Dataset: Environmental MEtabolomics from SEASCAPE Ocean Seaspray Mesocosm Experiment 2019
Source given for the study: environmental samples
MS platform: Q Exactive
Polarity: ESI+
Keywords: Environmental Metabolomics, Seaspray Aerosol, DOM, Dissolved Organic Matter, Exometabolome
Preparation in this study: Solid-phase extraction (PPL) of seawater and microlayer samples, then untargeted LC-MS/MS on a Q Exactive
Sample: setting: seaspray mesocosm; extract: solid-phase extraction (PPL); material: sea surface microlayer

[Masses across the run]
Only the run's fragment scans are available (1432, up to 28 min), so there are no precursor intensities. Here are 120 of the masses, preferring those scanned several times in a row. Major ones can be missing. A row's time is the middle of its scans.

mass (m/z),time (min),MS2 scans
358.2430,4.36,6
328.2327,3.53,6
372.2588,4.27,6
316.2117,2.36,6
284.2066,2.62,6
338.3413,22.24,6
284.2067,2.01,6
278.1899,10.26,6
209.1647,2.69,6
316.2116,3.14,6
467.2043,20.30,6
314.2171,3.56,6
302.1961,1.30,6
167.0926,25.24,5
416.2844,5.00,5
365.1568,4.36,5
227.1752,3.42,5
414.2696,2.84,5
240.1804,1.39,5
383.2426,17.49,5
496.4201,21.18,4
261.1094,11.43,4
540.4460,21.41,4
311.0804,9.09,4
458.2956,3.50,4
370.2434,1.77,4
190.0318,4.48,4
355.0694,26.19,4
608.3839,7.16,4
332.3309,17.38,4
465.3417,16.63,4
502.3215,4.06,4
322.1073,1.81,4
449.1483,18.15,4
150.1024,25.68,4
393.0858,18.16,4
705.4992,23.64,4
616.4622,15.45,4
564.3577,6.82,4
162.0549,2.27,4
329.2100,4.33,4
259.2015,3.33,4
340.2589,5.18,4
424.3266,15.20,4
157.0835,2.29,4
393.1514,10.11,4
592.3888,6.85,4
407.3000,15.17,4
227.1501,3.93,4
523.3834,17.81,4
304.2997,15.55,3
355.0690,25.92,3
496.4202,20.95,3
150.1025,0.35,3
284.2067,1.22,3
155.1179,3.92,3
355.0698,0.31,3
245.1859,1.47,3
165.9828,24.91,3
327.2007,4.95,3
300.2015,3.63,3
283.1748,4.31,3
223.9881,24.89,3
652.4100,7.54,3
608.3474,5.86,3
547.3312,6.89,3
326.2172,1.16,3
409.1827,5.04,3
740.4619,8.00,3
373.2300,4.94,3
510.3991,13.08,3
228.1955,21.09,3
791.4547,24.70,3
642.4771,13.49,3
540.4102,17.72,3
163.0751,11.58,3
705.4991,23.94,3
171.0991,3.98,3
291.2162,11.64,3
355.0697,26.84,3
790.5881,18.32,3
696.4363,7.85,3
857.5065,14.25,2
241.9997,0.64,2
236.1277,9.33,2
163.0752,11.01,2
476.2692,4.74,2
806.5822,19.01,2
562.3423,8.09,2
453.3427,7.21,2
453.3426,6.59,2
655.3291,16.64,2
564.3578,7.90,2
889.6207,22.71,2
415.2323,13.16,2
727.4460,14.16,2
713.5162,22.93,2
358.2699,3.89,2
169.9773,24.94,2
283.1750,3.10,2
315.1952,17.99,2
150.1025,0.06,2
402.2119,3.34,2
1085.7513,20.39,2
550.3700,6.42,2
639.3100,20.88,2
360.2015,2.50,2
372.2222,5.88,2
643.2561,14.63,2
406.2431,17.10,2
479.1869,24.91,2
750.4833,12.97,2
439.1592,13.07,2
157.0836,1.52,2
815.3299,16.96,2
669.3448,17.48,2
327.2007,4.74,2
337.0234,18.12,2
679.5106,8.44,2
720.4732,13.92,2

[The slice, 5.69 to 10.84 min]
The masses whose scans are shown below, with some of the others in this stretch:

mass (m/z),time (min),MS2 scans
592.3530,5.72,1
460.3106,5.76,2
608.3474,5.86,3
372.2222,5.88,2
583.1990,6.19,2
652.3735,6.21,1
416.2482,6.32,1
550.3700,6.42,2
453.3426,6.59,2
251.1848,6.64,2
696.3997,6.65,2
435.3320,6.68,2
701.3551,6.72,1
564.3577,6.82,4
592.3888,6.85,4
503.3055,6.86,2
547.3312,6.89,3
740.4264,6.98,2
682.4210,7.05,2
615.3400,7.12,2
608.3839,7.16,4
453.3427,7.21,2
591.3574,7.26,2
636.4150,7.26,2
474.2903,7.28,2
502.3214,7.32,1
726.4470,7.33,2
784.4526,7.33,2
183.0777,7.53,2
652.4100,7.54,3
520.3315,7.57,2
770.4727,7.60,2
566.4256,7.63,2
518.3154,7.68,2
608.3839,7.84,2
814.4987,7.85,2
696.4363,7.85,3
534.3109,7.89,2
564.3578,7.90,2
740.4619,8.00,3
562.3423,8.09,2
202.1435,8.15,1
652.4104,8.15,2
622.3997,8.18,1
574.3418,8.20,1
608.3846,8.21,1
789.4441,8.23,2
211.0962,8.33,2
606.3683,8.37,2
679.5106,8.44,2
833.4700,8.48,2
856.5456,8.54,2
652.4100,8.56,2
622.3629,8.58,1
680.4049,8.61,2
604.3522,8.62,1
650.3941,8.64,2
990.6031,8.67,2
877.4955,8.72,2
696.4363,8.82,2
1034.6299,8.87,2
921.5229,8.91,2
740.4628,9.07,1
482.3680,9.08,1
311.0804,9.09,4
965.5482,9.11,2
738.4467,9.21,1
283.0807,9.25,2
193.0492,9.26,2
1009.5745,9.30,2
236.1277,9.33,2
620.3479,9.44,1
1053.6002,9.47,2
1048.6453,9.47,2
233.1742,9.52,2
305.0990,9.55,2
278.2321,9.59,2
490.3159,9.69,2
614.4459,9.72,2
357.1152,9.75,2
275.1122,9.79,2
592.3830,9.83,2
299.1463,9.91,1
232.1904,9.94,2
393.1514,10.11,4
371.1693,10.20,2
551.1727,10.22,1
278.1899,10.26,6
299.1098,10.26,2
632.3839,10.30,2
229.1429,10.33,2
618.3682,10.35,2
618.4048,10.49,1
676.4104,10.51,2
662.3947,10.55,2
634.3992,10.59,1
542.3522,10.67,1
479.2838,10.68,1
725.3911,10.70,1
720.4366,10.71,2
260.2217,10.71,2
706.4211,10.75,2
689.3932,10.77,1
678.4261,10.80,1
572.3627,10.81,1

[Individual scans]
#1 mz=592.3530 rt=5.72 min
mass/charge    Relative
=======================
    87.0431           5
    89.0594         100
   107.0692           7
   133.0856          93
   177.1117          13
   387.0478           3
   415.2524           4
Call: Ion C25H54NO14+, likely [M+NH4]+ of C25H50O14; structure open. Confidence 0.84.
Annotated peaks:
  177.1117 C8H17O4+
  133.0856 C6H13O3+
  107.0692 C4H11O3+
  89.0594 C4H9O2+
  87.0431 C4H7O2+
Structure candidates for C25H50O14 [M+NH4]+, most likely first:
  13% O=C(O)CCOCCOCCOCCOCCOCCOCCOCCOCCOCCOCCOCCO
  12% O=COCCOCCOCCOCCOCCOCCOCCOCCOCCOCCOCCOCCO (in silico)
  9% COC(=O)COCCOCCOCCOCCOCCOCCOCCOCCOCCOCCOCCO
  66% other

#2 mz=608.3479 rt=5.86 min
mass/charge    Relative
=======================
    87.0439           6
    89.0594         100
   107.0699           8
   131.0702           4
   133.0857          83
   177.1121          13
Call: Ion C25H54NO15+, likely [M+NH4]+ of C25H50O15; structure open. Confidence 0.91.
Annotated peaks:
  177.1121 C8H17O4+
  133.0857 C6H13O3+
  107.0699 C4H11O3+
  89.0594 C4H9O2+
  87.0439 C4H7O2+
Structure candidates for C25H50O15 [M+NH4]+, most likely first:
  13% OCCOCCOCCOCCOCCOCCOCCOCCOCCOCCOC1OCC(O)C(O)C1O (in silico)
  6% OCCOCCOCCOCCOCCOCCOCCOCCOCCOCCOC1OC(CO)C(O)C1O (in silico)
  4% O=C(O)OCCOCCOCCOCCOCCOCCOCCOCCOCCOCCOCCOCCO
  77% other

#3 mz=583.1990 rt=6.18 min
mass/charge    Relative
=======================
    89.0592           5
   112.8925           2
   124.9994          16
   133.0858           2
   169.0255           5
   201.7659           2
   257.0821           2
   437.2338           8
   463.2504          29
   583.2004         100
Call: By mass alone: 133.0858 C6H13O3+, 89.0592 C4H9O2+. Often a marker: 89.0592 (polyethylene glycol unit); isomers are possible.

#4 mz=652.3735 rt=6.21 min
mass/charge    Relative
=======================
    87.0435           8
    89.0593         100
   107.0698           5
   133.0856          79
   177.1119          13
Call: Ion C27H58NO16+, likely [M+NH4]+ of C27H54O16; structure open. Confidence 0.94.
Annotated peaks:
  177.1119 C8H17O4+
  133.0856 C6H13O3+
  107.0698 C4H11O3+
  89.0593 C4H9O2+
  87.0435 C4H7O2+
Structure candidates for C27H54O16 [M+NH4]+, most likely first:
  13% OCCOCCOCCOCCOCCOCCOCCOCCOCCOCCOCCOC1OCC(O)C(O)C1O (in silico)
  3% OCCOCCOCCOCCOCCOCCOCCOCCOCCOCCOCCOC1OC(CO)C(O)C1O (in silico)
  3% COC(=O)C(O)C(O)COCCOCCOCCOCCOCCOCCOCCOCCOCCOCCOCCO (in silico)
  81% other

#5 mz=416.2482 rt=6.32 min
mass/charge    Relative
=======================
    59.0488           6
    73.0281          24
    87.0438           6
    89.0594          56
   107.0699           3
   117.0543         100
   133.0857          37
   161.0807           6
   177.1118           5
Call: Ion C17H38NO10+, likely [M+NH4]+ of C17H34O10; structure open. Confidence 0.95.
Annotated peaks:
  177.1118 C8H17O4+
  161.0807 C7H13O4+
  133.0857 C6H13O3+
  117.0543 C5H9O3+
  89.0594 C4H9O2+
  87.0438 C4H7O2+
  73.0281 C3H5O2+
  59.0488 C3H7O+
Structure candidates for C17H34O10 [M+NH4]+, most likely first:
  21% COC(=O)COCCOCCOCCOCCOCCOCCOCCO
  10% O=COCCOCCOCCOCCOCCOCCOCCOCCO (in silico)
  5% O=C(O)CCOCCOCCOCCOCCOCCOCCOCCO
  64% other

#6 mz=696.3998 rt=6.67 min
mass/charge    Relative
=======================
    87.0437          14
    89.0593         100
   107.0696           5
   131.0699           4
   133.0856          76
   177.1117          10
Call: Ion C29H62NO17+, likely [M+NH4]+ of C29H58O17; structure open. Confidence 0.96.
Annotated peaks:
  177.1117 C8H17O4+
  133.0856 C6H13O3+
  107.0696 C4H11O3+
  89.0593 C4H9O2+
  87.0437 C4H7O2+
Structure candidates for C29H58O17 [M+NH4]+, most likely first:
  14% OCCOCCOCCOCCOCCOCCOCCOCCOCCOCCOCCOCCOC1OCC(O)C(O)C1O (in silico)
  4% OCCOCCOCCOCCOCCOCCOCCOCCOCCOCCOCCOCCOC1OC(CO)C(O)C1O (in silico)
  82% other

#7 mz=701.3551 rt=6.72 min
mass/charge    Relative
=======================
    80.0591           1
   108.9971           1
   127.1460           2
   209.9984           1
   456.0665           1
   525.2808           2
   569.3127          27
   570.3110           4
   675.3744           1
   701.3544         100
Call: Appears at about the same time as scan 6, and the two masses fit one molecule, C29H58O17, as [M+NH4]+ there and [M+Na]+ here. The ion is then C29H58NaO17+.
Annotated peaks:
  701.3544 C29H58NaO17+ precursor
  569.3127 C24H50NaO13+

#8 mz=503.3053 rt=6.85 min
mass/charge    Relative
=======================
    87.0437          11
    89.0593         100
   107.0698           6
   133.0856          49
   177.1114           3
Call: Level 2: undecaethylene glycol | C22H46O12 | [M+H]+ | OCCOCCOCCOCCOCCOCCOCCOCCOCCOCCOCCO.
Annotated peaks:
  177.1114 C8H17O4+
  133.0856 C6H13O3+
  107.0698 C4H11O3+
  89.0593 C4H9O2+
  87.0437 C4H7O2+

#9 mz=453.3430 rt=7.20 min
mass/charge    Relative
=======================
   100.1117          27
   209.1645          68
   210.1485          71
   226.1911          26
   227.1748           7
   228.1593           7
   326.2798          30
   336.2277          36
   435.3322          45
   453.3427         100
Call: Composition C24H45N4O4+; not identified further. Confidence 1.00.
Annotated peaks:
  453.3427 C24H45N4O4+ precursor
  435.3322 C24H43N4O3+ (loss of H2O)
  336.2277 C18H30N3O3+
  326.2798 C18H36N3O2+
  228.1593 C12H22NO3+
  227.1748 C12H23N2O2+
  226.1911 C12H24N3O+
  210.1485 C12H20NO2+
  209.1645 C12H21N2O+
  100.1117 C6H14N+

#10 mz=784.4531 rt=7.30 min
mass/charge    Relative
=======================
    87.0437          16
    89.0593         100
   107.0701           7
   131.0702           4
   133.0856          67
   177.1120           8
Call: By mass alone: 133.0856 C6H13O3+, 107.0701 C4H11O3+, 89.0593 C4H9O2+, 87.0437 C4H7O2+. Often a marker: 133.0856 (polyethylene glycol unit), 89.0593 (polyethylene glycol unit); isomers are possible.

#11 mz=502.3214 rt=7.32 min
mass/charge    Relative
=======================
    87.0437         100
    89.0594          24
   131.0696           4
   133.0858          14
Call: Ion C22H48NO11+, likely [M+NH4]+ of C22H44O11; structure open. Confidence 0.98.
Annotated peaks:
  133.0858 C6H13O3+
  131.0696 C6H11O3+
  89.0594 C4H9O2+
  87.0437 C4H7O2+
Structure candidates, most likely first:
  42% CCOCCOCCOCCOCCOCCOCCOCCOCCOCCOC(C)=O as [M+NH4]+
  20% NCCOCCOCCOCCOCCOCCOCCOCCOCCOCCOCCO as [M+H]+
  4% CC(C)(C)OC(=O)COCCOCCOCCOCCOCCOCCOCCOCCO as [M+NH4]+
  4% C=COCCOCCOCCOCCOCCOCCOCCOCCOCCOCCO as [M+NH4]+
  30% other

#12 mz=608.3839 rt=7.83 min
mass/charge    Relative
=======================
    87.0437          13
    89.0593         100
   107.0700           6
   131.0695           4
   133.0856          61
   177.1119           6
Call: Tentative: HO-PEG13-OH (C26H54O14, [M+NH4]+), OCCOCCOCCOCCOCCOCCOCCOCCOCCOCCOCCOCCOCCO, or a close isomer.
Annotated peaks:
  177.1119 C8H17O4+
  133.0856 C6H13O3+
  89.0593 C4H9O2+
  87.0437 C4H7O2+

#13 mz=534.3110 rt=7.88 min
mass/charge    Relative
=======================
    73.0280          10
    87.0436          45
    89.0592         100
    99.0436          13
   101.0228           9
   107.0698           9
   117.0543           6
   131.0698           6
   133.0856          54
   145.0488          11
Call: By mass alone: 133.0856 C6H13O3+, 131.0698 C6H11O3+, 117.0543 C5H9O3+, 107.0698 C4H11O3+, 101.0228 C4H5O3+, 99.0436 C5H7O2+, 89.0592 C4H9O2+, 87.0436 C4H7O2+, 73.0280 C3H5O2+. Often a marker: 133.0856 (polyethylene glycol unit), 89.0592 (polyethylene glycol unit); isomers are possible.

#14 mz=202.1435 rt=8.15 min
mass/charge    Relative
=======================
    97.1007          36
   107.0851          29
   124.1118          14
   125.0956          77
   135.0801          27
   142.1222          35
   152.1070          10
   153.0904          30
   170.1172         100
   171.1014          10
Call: Ion C10H20NO3+, likely [M+H]+ of C10H19NO3; structure open. Confidence 0.99.
Annotated peaks:
  171.1014 C9H15O3+ (loss of CH5N)
  170.1172 C9H16NO2+ (loss of CH4O)
  153.0904 C9H13O2+
  152.1070 C9H14NO+
  142.1222 C8H16NO+ (loss of C2H4O2)
  135.0801 C9H11O+
  125.0956 C8H13O+ (loss of C2H7NO2)
  124.1118 C8H14N+ (loss of C2H6O3)
  107.0851 C8H11+
  97.1007 C7H13+
Structure candidates for C10H19NO3 [M+H]+, most likely first:
  42% methyl 9-amino-9-oxononanoate, COC(=O)CCCCCCCC(N)=O
  3% 10-amino-10-oxodecanoic acid, NC(=O)CCCCCCCCC(=O)O
  3% 8-amino-3,6-dimethyl-8-oxooctanoic acid, CC(CCC(C)CC(=O)O)CC(N)=O
  52% other

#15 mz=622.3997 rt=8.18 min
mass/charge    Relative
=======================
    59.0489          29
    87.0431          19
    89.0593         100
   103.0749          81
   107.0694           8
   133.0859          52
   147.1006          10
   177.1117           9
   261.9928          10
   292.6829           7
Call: Tentatively COCCOCCOCCOCCOCCOCCOCCOCCOCCOCCOCCOCCOCCO (C27H56O14, [M+NH4]+). Confidence 0.62. Likely class: Organooxygen compounds.
Annotated peaks:
  177.1117 C8H17O4+
  147.1006 C7H15O3+
  133.0859 C6H13O3+
  107.0694 C4H11O3+
  103.0749 C5H11O2+
  89.0593 C4H9O2+
  87.0431 C4H7O2+
  59.0489 C3H7O+
Structure candidates for C27H56O14 [M+NH4]+, most likely first:
  62% COCCOCCOCCOCCOCCOCCOCCOCCOCCOCCOCCOCCOCCO
  38% other

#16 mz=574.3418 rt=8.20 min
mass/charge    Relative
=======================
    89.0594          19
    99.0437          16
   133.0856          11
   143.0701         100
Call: Ion C25H52NO13+, likely [M+NH4]+ of C25H48O13; structure open. Confidence 0.93.
Annotated peaks:
  143.0701 C7H11O3+
  133.0856 C6H13O3+
  99.0437 C5H7O2+
  89.0594 C4H9O2+
Structure candidates for C25H48O13 [M+NH4]+, most likely first:
  20% C=CC(=O)OCCOCCOCCOCCOCCOCCOCCOCCOCCOCCOCCO
  13% CC(=O)CCC(=O)OCCOCCOCCOCCOCCOCCOCCOCCOCCOCCO (in silico)
  67% other

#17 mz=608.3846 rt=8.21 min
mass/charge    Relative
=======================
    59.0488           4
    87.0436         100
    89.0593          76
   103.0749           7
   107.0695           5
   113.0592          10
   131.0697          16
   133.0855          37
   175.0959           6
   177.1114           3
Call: [M+NH4]+ of C26H54O14, probably HO-PEG13-OH, OCCOCCOCCOCCOCCOCCOCCOCCOCCOCCOCCOCCOCCO. Confidence 0.77.
Annotated peaks:
  175.0959 C8H15O4+
  133.0855 C6H13O3+
  131.0697 C6H11O3+
  113.0592 C6H9O2+
  107.0695 C4H11O3+
  103.0749 C5H11O2+
  89.0593 C4H9O2+
  87.0436 C4H7O2+
  59.0488 C3H7O+
Structure candidates for C26H54O14 [M+NH4]+, most likely first:
  77% HO-PEG13-OH, OCCOCCOCCOCCOCCOCCOCCOCCOCCOCCOCCOCCOCCO
  23% other

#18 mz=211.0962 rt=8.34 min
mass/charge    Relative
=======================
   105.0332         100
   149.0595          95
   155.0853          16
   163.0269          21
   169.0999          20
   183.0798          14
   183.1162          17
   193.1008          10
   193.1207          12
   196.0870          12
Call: Ion C11H15O4+, likely [M+H]+ of C11H14O4; structure open. Confidence 0.94.
Annotated peaks:
  149.0595 C9H9O2+ (loss of C2H6O2)
  105.0332 C7H5O+
Structure candidates for C11H14O4 [M+H]+, most likely first:
  44% 2-(2-Hydroxyethoxy)ethyl benzoate, O=C(OCCOCCO)c1ccccc1
  7% 2-(methoxymethoxy)ethyl benzoate, COCOCCOC(=O)c1ccccc1
  49% other

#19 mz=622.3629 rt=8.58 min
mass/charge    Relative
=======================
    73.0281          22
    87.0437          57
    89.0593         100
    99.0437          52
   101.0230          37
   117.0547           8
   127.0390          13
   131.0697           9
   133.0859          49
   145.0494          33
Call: Ion formula probably C26H56NO15+. This ion alone may not settle the call. Confidence 0.84.
Annotated peaks:
  145.0494 C6H9O4+
  133.0859 C6H13O3+
  131.0697 C6H11O3+
  127.0390 C6H7O3+
  117.0547 C5H9O3+
  101.0230 C4H5O3+
  99.0437 C5H7O2+
  89.0593 C4H9O2+
  87.0437 C4H7O2+
  73.0281 C3H5O2+

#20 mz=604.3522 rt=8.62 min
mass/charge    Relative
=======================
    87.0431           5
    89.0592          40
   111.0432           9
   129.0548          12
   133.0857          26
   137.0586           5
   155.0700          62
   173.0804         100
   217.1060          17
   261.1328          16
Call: [M+NH4]+ of C26H50O14; a weak lead is O=C(O)CCCCC(=O)OCCOCCOCCOCCOCCOCCOCCOCCOCCOCCO or something close to it. Confidence 0.51.
Annotated peaks:
  261.1328 C12H21O6+
  217.1060 C10H17O5+
  173.0804 C8H13O4+
  155.0700 C8H11O3+
  137.0586 C8H9O2+
  133.0857 C6H13O3+
  129.0548 C6H9O3+
  111.0432 C6H7O2+
  89.0592 C4H9O2+
  87.0431 C4H7O2+
Structure candidates for C26H50O14 [M+NH4]+, most likely first:
  43% O=C(O)CCCCC(=O)OCCOCCOCCOCCOCCOCCOCCOCCOCCOCCO
  57% other

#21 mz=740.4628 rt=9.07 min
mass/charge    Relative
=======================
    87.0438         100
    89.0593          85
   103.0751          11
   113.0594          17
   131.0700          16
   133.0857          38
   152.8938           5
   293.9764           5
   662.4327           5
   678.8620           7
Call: Tentatively HO-PEG16-OH, OCCOCCOCCOCCOCCOCCOCCOCCOCCOCCOCCOCCOCCOCCOCCOCCO (C32H66O17, [M+NH4]+). Confidence 0.57.
Annotated peaks:
  662.4327 C30H64NO14+ (loss of C2H6O3)
  133.0857 C6H13O3+
  131.0700 C6H11O3+
  113.0594 C6H9O2+
  103.0751 C5H11O2+
  89.0593 C4H9O2+
  87.0438 C4H7O2+
Structure candidates for C32H66O17 [M+NH4]+, most likely first:
  57% HO-PEG16-OH, OCCOCCOCCOCCOCCOCCOCCOCCOCCOCCOCCOCCOCCOCCOCCOCCO
  5% CCOC(O)COCCOCCOCCOCCOCCOCCOCCOCCOCCOCCOCCOCCOCCOCCO
  38% other

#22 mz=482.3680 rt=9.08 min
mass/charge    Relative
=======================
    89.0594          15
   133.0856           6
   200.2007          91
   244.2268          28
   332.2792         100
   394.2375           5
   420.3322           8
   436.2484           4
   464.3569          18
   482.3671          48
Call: Ion formula probably C24H52NO8+. Confidence 0.89.
Annotated peaks:
  482.3671 C24H52NO8+ precursor
  464.3569 C24H50NO7+ (loss of H2O)
  420.3322 C22H46NO6+ (loss of C2H6O2)
  332.2792 C18H38NO4+
  244.2268 C14H30NO2+
  200.2007 C12H26NO+
  133.0856 C6H13O3+
  89.0594 C4H9O2+

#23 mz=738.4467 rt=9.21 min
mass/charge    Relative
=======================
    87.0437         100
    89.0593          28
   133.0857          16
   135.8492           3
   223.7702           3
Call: Ranked ion formulas (unconfirmed): C32H68NO17+, score 0.35. By mass alone: 133.0857 C6H13O3+, 89.0593 C4H9O2+, 87.0437 C4H7O2+. Often a marker: 133.0857 (polyethylene glycol unit), 89.0593 (polyethylene glycol unit); isomers are possible.

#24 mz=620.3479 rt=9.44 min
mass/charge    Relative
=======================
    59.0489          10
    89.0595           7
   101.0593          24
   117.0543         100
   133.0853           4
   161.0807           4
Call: Ion C26H54NO15+, likely [M+NH4]+ of C26H50O15; structure open. Confidence 0.96. Likely class: Carboxylic acids and derivatives.
Annotated peaks:
  133.0853 C6H13O3+
  117.0543 C5H9O3+
  101.0593 C5H9O2+
  89.0595 C4H9O2+
  59.0489 C3H7O+
Structure candidates for C26H50O15 [M+NH4]+, most likely first:
  45% COC(=O)COCCOCCOCCOCCOCCOCCOCCOCCOCCOCCOCC(=O)OC
  24% O=C(O)CCOCCOCCOCCOCCOCCOCCOCCOCCOCCOCCOCCC(=O)O
  31% other

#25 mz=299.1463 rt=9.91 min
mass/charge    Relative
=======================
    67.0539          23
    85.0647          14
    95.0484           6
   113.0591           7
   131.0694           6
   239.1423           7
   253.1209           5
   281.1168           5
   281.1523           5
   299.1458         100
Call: Ranked ion formulas (unconfirmed): C19H23OS+, score 0.16. By mass alone: 113.0591 C6H9O2+, 85.0647 C5H9O+, 67.0539 C5H7+.

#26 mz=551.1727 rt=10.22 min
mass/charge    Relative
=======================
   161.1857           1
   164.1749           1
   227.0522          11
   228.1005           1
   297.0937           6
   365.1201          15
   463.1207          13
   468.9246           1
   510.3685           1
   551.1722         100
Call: Ion C24H32NaO13+, likely [M+Na]+ of C24H32O13; structure open. This ion alone may not settle the call. Confidence 0.75.
Annotated peaks:
  551.1722 C24H32NaO13+ precursor
  463.1207 C20H24NaO11+ (loss of C4H8O2)
  365.1201 C16H22NaO8+
  297.0937 C12H18NaO7+
  227.0522 C8H12NaO6+

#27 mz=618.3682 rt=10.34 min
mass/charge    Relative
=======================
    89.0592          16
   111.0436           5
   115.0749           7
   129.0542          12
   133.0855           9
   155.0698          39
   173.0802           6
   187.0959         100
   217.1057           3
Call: Ion C27H56NO14+, likely [M+NH4]+ of C27H52O14; structure open. Confidence 0.99.
Annotated peaks:
  187.0959 C9H15O4+
  173.0802 C8H13O4+
  155.0698 C8H11O3+
  133.0855 C6H13O3+
  129.0542 C6H9O3+
  115.0749 C6H11O2+
  111.0436 C6H7O2+
  89.0592 C4H9O2+
Structure candidates for C27H52O14 [M+NH4]+, most likely first:
  9% COC(=O)CCCCC(=O)OCCOCCOCCOCCOCCOCCOCCOCCOCCOCCO (in silico)
  8% COCCOCCOCCOCCOCCOCCOCCOCCOCCOCCOC(=O)CCCCC(=O)O
  83% other

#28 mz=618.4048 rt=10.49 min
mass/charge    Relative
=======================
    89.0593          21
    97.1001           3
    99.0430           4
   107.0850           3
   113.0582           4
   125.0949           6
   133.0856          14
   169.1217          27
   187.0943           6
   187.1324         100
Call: Ion C28H60NO13+, likely [M+NH4]+ of C28H56O13; structure open. Confidence 0.96.
Annotated peaks:
  187.1324 C10H19O3+
  169.1217 C10H17O2+
  133.0856 C6H13O3+
  125.0949 C8H13O+
  89.0593 C4H9O2+
Structure candidates for C28H56O13 [M+NH4]+, most likely first:
  16% O=C(CCCCCCCO)OCCOCCOCCOCCOCCOCCOCCOCCOCCOCCO (in silico)
  4% CCCCCC(O)CC(=O)OCCOCCOCCOCCOCCOCCOCCOCCOCCOCCO (in silico)
  80% other

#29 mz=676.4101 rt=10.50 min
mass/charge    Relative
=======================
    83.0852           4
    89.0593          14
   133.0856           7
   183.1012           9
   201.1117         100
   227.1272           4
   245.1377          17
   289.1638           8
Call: Ion C30H62NO15+, likely [M+NH4]+ of C30H58O15; structure open. Confidence 0.92.
Annotated peaks:
  289.1638 C14H25O6+
  245.1377 C12H21O5+
  227.1272 C12H19O4+
  201.1117 C10H17O4+
  183.1012 C10H15O3+
  133.0856 C6H13O3+
  89.0593 C4H9O2+
Structure candidates for C30H58O15 [M+NH4]+, most likely first:
  7% O=C(O)CCCCCCC(=O)OCCOCCOCCOCCOCCOCCOCCOCCOCCOCCOCCO (in silico)
  4% O=C(CCCCCCC(=O)OCCOCCOCCOCCOCCOCCO)OCCOCCOCCOCCOCCO (in silico)
  89% other

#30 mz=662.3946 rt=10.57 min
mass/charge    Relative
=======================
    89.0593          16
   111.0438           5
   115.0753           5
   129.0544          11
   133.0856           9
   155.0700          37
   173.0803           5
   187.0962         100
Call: Ion C29H60NO15+, likely [M+NH4]+ of C29H56O15; structure open. Confidence 0.99.
Annotated peaks:
  187.0962 C9H15O4+
  173.0803 C8H13O4+
  155.0700 C8H11O3+
  133.0856 C6H13O3+
  129.0544 C6H9O3+
  115.0753 C6H11O2+
  111.0438 C6H7O2+
  89.0593 C4H9O2+
Structure candidates for C29H56O15 [M+NH4]+, most likely first:
  17% COC(=O)CCCCC(=O)OCCOCCOCCOCCOCCOCCOCCOCCOCCOCCOCCO (in silico)
  7% COCCOCCOCCOCCOCCOCCOCCOCCOCCOCCOCCOC(=O)CCCCC(=O)O
  76% other

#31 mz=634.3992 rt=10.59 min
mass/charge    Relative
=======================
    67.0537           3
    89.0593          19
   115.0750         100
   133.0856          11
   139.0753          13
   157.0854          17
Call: Ion C28H60NO14+, likely [M+NH4]+ of C28H56O14; structure open. Confidence 0.94.
Annotated peaks:
  157.0854 C8H13O3+
  139.0753 C8H11O2+
  133.0856 C6H13O3+
  115.0750 C6H11O2+
  89.0593 C4H9O2+
Structure candidates for C28H56O14 [M+NH4]+, most likely first:
  28% CCCC(=O)OCCOCCOCCOCCOCCOCCOCCOCCOCCOCCOCCOCCO
  4% O=C(O)CCCCCOCCOCCOCCOCCOCCOCCOCCOCCOCCOCCOCCO (in silico)
  68% other

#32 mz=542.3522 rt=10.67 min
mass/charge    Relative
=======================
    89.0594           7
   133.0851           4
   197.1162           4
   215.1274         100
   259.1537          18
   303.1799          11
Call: Ion C25H52NO11+, likely [M+NH4]+ of C25H48O11; structure open. Confidence 0.92.
Annotated peaks:
  259.1537 C13H23O5+
  215.1274 C11H19O4+
  89.0594 C4H9O2+

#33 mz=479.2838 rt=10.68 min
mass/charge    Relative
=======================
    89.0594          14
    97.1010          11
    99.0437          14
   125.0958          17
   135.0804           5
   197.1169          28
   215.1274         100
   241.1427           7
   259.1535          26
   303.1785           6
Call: Ion C23H43O10+, likely [M+H]+ of C23H42O10; structure open. Confidence 0.87.
Annotated peaks:
  303.1785 C15H27O6+
  259.1535 C13H23O5+
  241.1427 C13H21O4+
  215.1274 C11H19O4+
  197.1169 C11H17O3+
  135.0804 C9H11O+
  125.0958 C8H13O+
  99.0437 C5H7O2+
  97.1010 C7H13+
  89.0594 C4H9O2+
Structure candidates for C23H42O10 [M+H]+, most likely first:
  22% O=C1CCCCCCCC(=O)OCCOCCOCCOCCOCCOCCOCCO1 (in silico)
  78% other

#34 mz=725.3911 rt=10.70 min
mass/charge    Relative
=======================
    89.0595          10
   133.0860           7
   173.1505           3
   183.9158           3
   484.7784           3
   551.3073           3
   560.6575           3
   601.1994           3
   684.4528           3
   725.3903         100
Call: Composition C32H62NaO16+; not identified further. This ion alone may not settle the call.

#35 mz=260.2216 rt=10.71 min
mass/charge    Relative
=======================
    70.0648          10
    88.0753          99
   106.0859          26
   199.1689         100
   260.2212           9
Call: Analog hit: Lauryl diethanolamide | CCCCCCCCCCCC(=O)N(CCO)CCO | [M+H]+ | delta -28.0313 | -C2H4. That gives C14H29NO3 ([M+H]+). Probably C2H4 fewer (chain two carbons shorter); the site is not known. Treat the relationship as a lead only.
Annotated peaks:
  260.2212 C14H30NO3+ precursor
  199.1689 C12H23O2+ (loss of C2H7NO)
  106.0859 C4H12NO2+
  88.0753 C4H10NO+
  70.0648 C4H8N+

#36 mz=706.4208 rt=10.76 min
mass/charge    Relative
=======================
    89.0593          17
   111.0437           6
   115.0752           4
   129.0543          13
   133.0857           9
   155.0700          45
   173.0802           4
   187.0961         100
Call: Ion C31H64NO16+, likely [M+NH4]+ of C31H60O16; structure open. Confidence 0.98.
Annotated peaks:
  187.0961 C9H15O4+
  173.0802 C8H13O4+
  155.0700 C8H11O3+
  133.0857 C6H13O3+
  129.0543 C6H9O3+
  115.0752 C6H11O2+
  111.0437 C6H7O2+
  89.0593 C4H9O2+
Structure candidates for C31H60O16 [M+NH4]+, most likely first:
  13% COC(=O)CCCCC(=O)OCCOCCOCCOCCOCCOCCOCCOCCOCCOCCOCCOCCO (in silico)
  12% COCCOCCOCCOCCOCCOCCOCCOCCOCCOCCOCCOCCOC(=O)CCCCC(=O)O
  75% other

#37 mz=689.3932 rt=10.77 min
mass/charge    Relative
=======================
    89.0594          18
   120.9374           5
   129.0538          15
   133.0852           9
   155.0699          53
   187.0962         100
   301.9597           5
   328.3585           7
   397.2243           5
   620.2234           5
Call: Appears at about the same time as scan 36, and the two masses fit one molecule, C31H60O16, as [M+NH4]+ there and [M+H]+ here. That would make the ion C31H61O16+.
Annotated peaks:
  187.0962 C9H15O4+
  155.0699 C8H11O3+
  133.0852 C6H13O3+
  129.0538 C6H9O3+
  89.0594 C4H9O2+

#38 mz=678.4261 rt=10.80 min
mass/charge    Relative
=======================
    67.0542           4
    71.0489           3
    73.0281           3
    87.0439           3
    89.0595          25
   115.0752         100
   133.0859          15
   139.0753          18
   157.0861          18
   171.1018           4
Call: Ion C30H64NO15+, likely [M+NH4]+ of C30H60O15; structure open. Confidence 0.95.
Annotated peaks:
  171.1018 C9H15O3+
  157.0861 C8H13O3+
  139.0753 C8H11O2+
  133.0859 C6H13O3+
  115.0752 C6H11O2+
  89.0595 C4H9O2+
  67.0542 C5H7+
Structure candidates for C30H60O15 [M+NH4]+, most likely first:
  14% CCCC(=O)OCCOCCOCCOCCOCCOCCOCCOCCOCCOCCOCCOCCOCCO (in silico)
  11% C=COCCOCCOCCOCCOCCOCCOCCOCCOCCOCCOCCOCCOCCOCCO
  4% CC(C)C(=O)OCCOCCOCCOCCOCCOCCOCCOCCOCCOCCOCCOCCOCCO (in silico)
  71% other

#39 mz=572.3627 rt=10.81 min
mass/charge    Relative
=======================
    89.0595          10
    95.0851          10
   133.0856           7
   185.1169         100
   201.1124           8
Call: Ion C26H54NO12+, likely [M+NH4]+ of C26H50O12; structure open. Confidence 0.97.
Annotated peaks:
  201.1124 C10H17O4+
  185.1169 C10H17O3+
  133.0856 C6H13O3+
  95.0851 C7H11+
  89.0595 C4H9O2+

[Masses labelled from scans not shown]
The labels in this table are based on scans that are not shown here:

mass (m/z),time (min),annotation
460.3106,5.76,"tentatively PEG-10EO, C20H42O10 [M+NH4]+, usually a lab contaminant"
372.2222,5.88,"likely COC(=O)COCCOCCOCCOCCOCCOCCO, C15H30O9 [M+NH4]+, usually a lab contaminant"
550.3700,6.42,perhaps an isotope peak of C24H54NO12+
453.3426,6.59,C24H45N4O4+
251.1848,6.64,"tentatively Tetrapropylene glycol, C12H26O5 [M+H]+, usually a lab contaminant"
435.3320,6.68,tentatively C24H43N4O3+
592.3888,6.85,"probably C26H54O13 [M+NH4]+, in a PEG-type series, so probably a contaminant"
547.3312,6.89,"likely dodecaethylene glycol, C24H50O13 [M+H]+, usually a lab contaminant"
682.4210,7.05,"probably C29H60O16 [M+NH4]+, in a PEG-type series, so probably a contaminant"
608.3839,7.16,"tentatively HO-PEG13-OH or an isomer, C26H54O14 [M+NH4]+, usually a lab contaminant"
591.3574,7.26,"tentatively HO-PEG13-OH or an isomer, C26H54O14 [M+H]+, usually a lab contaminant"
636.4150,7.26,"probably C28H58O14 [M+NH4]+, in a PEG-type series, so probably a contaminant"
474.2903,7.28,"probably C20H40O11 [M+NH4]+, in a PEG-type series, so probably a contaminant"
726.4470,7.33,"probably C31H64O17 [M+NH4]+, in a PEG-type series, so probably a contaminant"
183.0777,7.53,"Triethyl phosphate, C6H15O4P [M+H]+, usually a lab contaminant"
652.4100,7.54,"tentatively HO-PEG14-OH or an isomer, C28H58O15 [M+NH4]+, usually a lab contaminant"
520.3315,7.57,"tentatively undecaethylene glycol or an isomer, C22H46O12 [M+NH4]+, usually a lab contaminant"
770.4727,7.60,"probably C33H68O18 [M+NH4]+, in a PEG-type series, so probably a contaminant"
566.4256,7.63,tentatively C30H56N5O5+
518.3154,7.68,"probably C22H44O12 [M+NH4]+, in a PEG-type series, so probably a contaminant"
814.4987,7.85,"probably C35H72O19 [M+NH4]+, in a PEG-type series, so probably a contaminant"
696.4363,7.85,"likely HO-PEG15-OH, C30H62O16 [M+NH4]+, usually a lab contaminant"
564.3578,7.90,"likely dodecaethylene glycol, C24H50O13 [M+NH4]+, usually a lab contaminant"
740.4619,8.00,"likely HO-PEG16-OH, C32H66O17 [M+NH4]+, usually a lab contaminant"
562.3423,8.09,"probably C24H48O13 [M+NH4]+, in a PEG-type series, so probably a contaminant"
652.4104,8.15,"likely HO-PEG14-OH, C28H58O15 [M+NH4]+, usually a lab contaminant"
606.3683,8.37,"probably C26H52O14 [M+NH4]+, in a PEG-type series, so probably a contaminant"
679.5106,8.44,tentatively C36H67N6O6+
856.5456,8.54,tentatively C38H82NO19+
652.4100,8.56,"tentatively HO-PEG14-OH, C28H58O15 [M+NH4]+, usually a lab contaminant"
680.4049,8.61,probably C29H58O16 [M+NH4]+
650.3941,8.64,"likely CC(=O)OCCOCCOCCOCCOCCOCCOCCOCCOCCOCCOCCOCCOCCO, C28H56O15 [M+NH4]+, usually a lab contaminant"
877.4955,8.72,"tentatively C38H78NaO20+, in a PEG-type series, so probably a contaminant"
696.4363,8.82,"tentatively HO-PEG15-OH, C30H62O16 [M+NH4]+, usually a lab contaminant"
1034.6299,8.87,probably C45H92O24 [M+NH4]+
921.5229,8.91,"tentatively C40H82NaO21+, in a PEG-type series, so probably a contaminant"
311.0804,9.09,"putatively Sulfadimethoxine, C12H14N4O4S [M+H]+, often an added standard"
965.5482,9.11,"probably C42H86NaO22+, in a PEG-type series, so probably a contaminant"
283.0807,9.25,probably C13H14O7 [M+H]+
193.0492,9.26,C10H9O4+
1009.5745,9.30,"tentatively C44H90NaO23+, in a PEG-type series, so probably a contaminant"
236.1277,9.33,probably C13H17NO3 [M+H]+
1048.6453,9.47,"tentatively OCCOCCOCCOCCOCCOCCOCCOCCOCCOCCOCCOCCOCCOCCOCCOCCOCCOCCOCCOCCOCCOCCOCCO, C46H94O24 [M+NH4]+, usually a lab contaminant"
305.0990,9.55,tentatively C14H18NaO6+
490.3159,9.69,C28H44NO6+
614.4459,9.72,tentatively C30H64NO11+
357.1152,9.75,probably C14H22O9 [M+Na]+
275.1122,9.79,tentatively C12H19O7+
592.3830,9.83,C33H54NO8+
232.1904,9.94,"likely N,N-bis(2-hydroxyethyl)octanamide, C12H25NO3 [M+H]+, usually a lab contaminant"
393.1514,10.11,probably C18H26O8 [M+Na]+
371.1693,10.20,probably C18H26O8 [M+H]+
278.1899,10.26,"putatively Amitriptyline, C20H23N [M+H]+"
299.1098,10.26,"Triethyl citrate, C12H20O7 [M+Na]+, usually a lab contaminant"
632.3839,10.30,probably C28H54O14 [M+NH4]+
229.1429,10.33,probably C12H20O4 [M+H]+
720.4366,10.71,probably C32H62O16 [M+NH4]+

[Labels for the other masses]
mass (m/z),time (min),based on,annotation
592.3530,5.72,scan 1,probably C25H50O14 [M+NH4]+
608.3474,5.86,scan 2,"probably C25H50O15 [M+NH4]+, in a PEG-type series, so probably a contaminant"
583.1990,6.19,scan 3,no label
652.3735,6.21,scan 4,"probably C27H54O16 [M+NH4]+, in a PEG-type series, so probably a contaminant"
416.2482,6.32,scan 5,"probably C17H34O10 [M+NH4]+, in a PEG-type series, so probably a contaminant"
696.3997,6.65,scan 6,"probably C29H58O17 [M+NH4]+, in a PEG-type series, so probably a contaminant"
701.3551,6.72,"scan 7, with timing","probably [M+Na]+ of the molecule that gives 696.3997 (C29H58O17), in a PEG-type series, so probably a contaminant"
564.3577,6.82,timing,"probably [M+NH4]+ of the molecule that gives 547.3312 (likely dodecaethylene glycol), usually a lab contaminant"
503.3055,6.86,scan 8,"putatively undecaethylene glycol, C22H46O12 [M+H]+, usually a lab contaminant"
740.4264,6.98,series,"likely an ethoxylated polymer, one of a series 44.026 Da apart in neutral mass"
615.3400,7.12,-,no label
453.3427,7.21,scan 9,C24H45N4O4+
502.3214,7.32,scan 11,probably C22H44O11 [M+NH4]+
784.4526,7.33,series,"likely an ethoxylated polymer, one of a series 44.026 Da apart in neutral mass"
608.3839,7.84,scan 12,"tentatively HO-PEG13-OH or an isomer, C26H54O14 [M+NH4]+, usually a lab contaminant"
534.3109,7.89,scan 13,no label
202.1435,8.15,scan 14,probably C10H19NO3 [M+H]+
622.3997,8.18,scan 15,"tentatively COCCOCCOCCOCCOCCOCCOCCOCCOCCOCCOCCOCCOCCO, C27H56O14 [M+NH4]+, usually a lab contaminant"
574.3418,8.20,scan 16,probably C25H48O13 [M+NH4]+
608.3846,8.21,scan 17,"likely HO-PEG13-OH, C26H54O14 [M+NH4]+, usually a lab contaminant"
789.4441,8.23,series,"likely an ethoxylated polymer, one of a series 44.026 Da apart in neutral mass"
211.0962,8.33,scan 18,probably C11H14O4 [M+H]+
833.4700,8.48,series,"likely an ethoxylated polymer, one of a series 44.026 Da apart in neutral mass"
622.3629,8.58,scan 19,tentatively C26H56NO15+
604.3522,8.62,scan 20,"tentatively O=C(O)CCCCC(=O)OCCOCCOCCOCCOCCOCCOCCOCCOCCOCCO or an isomer, C26H50O14 [M+NH4]+, usually a lab contaminant"
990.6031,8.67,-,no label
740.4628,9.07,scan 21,"tentatively HO-PEG16-OH, C32H66O17 [M+NH4]+, usually a lab contaminant"
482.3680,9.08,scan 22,tentatively C24H52NO8+
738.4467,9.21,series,"likely an ethoxylated polymer, one of a series 44.026 Da apart in neutral mass"
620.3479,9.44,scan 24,probably C26H50O15 [M+NH4]+
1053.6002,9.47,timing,"probably [M+Na]+ of the molecule that gives 1048.6453 (C46H94O24), usually a lab contaminant"
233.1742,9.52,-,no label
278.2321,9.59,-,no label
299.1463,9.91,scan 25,no label
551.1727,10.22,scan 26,probably C24H32O13 [M+Na]+
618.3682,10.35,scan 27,"probably C27H52O14 [M+NH4]+, in a PEG-type series, so probably a contaminant"
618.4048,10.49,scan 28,probably C28H56O13 [M+NH4]+
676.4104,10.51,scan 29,probably C30H58O15 [M+NH4]+
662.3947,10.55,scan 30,"probably C29H56O15 [M+NH4]+, in a PEG-type series, so probably a contaminant"
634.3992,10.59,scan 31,probably C28H56O14 [M+NH4]+
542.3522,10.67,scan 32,probably C25H48O11 [M+NH4]+
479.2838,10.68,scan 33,probably C23H42O10 [M+H]+
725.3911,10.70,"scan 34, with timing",probably [M+Na]+ of the molecule that gives 720.4366 (C32H62O16)
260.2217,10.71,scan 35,probably C14H29NO3 [M+H]+
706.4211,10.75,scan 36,"probably C31H60O16 [M+NH4]+, in a PEG-type series, so probably a contaminant"
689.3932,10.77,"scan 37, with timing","probably [M+H]+ of the molecule that gives 706.4211 (C31H60O16), in a PEG-type series, so probably a contaminant"
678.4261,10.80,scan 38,probably C30H60O15 [M+NH4]+
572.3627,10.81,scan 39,probably C26H50O12 [M+NH4]+

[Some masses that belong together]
- At 6.65 min, 2 masses probably come from one molecule, C29H58O17, in a PEG-type series, so probably a contaminant: 696.3997 [M+NH4]+ and 701.3551 [M+Na]+.
- At 6.89 min, 2 masses probably come from one molecule, likely dodecaethylene glycol (C24H50O13), usually a lab contaminant: 547.3312 [M+H]+ and 564.3577 [M+NH4]+.
- At 9.47 min, 2 masses probably come from one molecule, tentatively OCCOCCOCCOCCOCCOCCOCCOCCOCCOCCOCCOCCOCCOCCOCCOCCOCCOCCOCCOCCOCCOCCOCCO (C46H94O24), usually a lab contaminant: 1048.6453 [M+NH4]+ and 1053.6002 [M+Na]+.
- At 10.71 min, 2 masses probably come from one molecule, C32H62O16: 720.4366 [M+NH4]+ and 725.3911 [M+Na]+.
- At 10.75 min, 2 masses probably come from one molecule, C31H60O16, in a PEG-type series, so probably a contaminant: 706.4211 [M+NH4]+ and 689.3932 [M+H]+.